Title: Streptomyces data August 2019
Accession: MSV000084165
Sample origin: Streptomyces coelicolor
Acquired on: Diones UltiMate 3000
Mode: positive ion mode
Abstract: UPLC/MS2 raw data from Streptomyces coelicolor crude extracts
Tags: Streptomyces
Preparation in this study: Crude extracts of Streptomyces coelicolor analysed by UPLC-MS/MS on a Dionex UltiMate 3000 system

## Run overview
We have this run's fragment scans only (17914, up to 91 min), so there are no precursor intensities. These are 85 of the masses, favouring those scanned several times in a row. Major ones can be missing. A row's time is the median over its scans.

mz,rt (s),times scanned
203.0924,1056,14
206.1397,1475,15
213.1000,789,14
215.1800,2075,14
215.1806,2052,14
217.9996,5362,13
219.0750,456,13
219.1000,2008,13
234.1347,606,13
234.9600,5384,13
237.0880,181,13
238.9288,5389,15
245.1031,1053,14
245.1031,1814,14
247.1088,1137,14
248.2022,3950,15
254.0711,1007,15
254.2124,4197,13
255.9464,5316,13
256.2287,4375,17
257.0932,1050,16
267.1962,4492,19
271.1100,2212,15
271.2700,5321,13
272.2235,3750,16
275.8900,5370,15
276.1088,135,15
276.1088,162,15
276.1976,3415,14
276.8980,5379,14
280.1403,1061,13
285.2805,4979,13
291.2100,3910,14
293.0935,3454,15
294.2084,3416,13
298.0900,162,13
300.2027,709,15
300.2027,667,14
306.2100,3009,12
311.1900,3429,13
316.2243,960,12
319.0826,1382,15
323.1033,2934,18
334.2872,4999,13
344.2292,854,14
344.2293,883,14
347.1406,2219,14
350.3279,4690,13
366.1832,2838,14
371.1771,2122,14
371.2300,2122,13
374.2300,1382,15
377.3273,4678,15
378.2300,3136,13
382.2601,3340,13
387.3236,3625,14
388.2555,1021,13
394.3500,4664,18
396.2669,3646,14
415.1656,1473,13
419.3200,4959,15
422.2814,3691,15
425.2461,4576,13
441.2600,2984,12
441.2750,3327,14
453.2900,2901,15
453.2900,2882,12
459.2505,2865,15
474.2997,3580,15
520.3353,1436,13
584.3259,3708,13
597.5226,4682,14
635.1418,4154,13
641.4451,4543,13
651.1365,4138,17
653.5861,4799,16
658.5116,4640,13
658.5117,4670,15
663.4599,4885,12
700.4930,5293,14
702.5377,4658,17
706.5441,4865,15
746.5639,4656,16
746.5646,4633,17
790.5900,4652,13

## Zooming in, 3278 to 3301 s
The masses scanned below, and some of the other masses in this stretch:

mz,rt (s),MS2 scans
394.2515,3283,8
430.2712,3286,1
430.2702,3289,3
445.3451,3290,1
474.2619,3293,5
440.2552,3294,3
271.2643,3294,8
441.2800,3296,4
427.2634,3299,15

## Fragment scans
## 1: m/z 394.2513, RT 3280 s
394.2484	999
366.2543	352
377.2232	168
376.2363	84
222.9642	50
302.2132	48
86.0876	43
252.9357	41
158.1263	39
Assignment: Unknown.

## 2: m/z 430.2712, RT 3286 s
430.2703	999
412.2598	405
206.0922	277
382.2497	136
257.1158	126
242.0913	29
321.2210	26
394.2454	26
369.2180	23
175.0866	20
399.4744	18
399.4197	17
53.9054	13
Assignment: Candidate ion formulas, none certain: C20H42NNaO5P+, score 0.25.

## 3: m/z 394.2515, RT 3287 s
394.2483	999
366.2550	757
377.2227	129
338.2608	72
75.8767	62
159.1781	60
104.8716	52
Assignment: Candidate ion formulas, none certain: C24H32N3O2+, score 0.74. Top candidate: [M+H]+ of C24H31N3O2. If C24H32N3O2+: assigned ions: 366.2550 C23H32N3O+, 338.2608 C22H32N3+.

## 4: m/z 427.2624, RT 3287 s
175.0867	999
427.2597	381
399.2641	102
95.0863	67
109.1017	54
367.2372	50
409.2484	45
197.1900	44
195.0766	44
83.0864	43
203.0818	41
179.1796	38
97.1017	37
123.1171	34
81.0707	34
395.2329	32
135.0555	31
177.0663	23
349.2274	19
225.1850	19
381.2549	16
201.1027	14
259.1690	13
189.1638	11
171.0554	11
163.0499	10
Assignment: Ion formula C25H35N2O4+; adduct and structure open. This scan alone may not settle the call.
Possible structures for C25H34N2O4 [M+H]+ (probability): 0.10 CCCCCCCCCCCC1=C(O)C(=O)C=C(Nc2ccc(NC(C)=O)cc2)C1=O; 0.90 something else
Peak assignments: 427.2597 precursor; 203.0818 C11H11N2O2+; 175.0867 C10H11N2O+; 109.1017 C8H13+; 95.0863 C7H11+; 83.0864 C6H11+

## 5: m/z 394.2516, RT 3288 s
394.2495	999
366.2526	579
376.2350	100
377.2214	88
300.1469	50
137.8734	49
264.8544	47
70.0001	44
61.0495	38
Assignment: Ion formula probably C24H32N3O2+. This scan alone may not settle the call.

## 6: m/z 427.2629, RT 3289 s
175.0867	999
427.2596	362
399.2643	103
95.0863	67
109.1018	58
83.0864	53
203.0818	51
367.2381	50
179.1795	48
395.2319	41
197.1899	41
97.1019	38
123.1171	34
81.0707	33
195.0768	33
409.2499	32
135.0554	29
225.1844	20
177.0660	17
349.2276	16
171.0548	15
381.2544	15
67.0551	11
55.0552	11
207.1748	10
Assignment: Ion formula probably C25H35N2O4+. This scan alone may not settle the call.
Peak assignments: 427.2596 precursor; 203.0818 C11H11N2O2+; 179.1795 C13H23+; 175.0867 C10H11N2O+; 109.1018 C8H13+; 95.0863 C7H11+; 83.0864 C6H11+

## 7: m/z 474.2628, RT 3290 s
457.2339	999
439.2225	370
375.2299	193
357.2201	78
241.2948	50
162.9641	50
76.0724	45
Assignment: Ion formula probably C25H36N3O6+.

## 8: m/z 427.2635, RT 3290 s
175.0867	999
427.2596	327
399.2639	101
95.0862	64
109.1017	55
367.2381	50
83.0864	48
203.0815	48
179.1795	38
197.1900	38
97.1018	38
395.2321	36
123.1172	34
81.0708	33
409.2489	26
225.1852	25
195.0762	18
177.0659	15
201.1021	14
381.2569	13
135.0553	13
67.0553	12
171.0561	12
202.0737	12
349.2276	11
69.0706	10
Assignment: Small ions: 109.1017 C8H13+, 95.0862 C7H11+.

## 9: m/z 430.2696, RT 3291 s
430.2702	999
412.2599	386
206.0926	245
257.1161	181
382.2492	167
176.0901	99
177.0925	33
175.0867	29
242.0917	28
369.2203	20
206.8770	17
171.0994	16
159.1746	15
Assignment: Precursor loses H2O to 412.2599. Candidate ion formulas, none certain: C22H37N3NaO4+, score 0.18.

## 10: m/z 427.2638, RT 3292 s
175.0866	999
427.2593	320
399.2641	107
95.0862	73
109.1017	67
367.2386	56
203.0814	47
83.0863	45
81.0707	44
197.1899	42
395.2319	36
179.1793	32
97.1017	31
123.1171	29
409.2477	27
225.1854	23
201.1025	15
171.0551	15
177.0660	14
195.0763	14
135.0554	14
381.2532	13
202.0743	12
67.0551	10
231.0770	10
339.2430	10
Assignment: Small ions: 109.1017 C8H13+, 95.0862 C7H11+.

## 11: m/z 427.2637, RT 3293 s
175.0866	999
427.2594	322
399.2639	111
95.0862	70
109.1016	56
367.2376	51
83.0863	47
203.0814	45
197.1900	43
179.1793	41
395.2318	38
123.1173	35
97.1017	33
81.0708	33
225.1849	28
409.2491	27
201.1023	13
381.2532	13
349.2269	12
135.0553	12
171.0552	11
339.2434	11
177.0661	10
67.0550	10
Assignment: Small ions: 109.1016 C8H13+, 95.0862 C7H11+.

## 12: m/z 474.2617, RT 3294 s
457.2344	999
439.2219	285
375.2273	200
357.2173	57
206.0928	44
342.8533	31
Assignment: Ion formula probably C25H36N3O6+.
Peak assignments: 457.2344 C25H33N2O6+ (loss of NH3); 206.0928 C10H12N3O2+

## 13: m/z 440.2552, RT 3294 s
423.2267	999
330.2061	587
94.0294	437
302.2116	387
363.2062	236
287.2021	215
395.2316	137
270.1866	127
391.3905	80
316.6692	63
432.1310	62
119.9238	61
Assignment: Candidate ion formulas, none certain: C20H39KN3O5+, score 0.86; C23H35N3NaO4+, score 0.12. Top candidate: [M+K]+ of C20H39N3O5. If C20H39KN3O5+: fragments: 423.2267 C20H36KN2O5+, 363.2062 C18H32KN2O3+, 330.2061 C15H33KNO4+, 287.2021 C19H27O2+, 270.1866 C18H24NO+, 94.0294 C5H4NO+.

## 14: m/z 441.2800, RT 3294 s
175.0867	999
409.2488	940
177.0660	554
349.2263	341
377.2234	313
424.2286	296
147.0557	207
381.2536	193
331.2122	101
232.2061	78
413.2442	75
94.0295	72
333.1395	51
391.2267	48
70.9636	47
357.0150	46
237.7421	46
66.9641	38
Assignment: Small ions: 147.0557 C8H7N2O+, 94.0295 C5H4NO+.

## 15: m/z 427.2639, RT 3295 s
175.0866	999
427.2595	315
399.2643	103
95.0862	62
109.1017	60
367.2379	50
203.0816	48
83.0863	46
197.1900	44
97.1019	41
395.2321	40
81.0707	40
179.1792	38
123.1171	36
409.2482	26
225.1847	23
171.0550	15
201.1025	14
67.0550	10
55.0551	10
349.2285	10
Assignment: Small ions: 109.1017 C8H13+, 95.0862 C7H11+.

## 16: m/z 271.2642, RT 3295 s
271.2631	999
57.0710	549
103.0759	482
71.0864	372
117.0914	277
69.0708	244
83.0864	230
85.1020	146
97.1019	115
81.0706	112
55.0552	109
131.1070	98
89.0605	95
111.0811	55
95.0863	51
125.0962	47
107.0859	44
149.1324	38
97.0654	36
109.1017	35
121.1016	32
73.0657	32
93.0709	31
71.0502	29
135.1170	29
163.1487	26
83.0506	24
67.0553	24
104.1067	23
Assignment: Small ions: 131.1070 C7H15O2+, 117.0914 C6H13O2+, 103.0759 C5H11O2+, 97.1019 C7H13+, 89.0605 C4H9O2+, 85.1020 C6H13+, 83.0864 C6H11+, 73.0657 C4H9O+, 71.0864 C5H11+, 69.0708 C5H9+. Possible markers: 89.0605 (polyethylene glycol unit).

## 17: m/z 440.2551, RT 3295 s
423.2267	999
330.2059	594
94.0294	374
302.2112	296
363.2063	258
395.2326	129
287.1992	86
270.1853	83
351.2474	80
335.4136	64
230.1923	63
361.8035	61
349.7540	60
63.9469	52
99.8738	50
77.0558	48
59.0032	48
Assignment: Small ions: 94.0294 C5H4NO+. Candidate ion formulas, none certain: C23H35N3NaO4+, score 0.13.

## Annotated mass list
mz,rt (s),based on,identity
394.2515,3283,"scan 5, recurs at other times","tentatively C24H32N3O2+ (perhaps background, or a peak's tail)"
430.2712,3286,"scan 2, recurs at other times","unlabelled (perhaps background, or a peak's tail)"
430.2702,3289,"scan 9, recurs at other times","unlabelled (perhaps background, or a peak's tail)"
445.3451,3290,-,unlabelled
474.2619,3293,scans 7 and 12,tentatively C25H36N3O6+
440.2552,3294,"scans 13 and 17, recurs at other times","unlabelled (perhaps background, or a peak's tail)"
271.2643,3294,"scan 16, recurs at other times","unlabelled (perhaps background, or a peak's tail)"
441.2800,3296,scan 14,unlabelled
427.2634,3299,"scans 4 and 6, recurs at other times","probably C25H35N2O4+ (perhaps background, or a peak's tail)"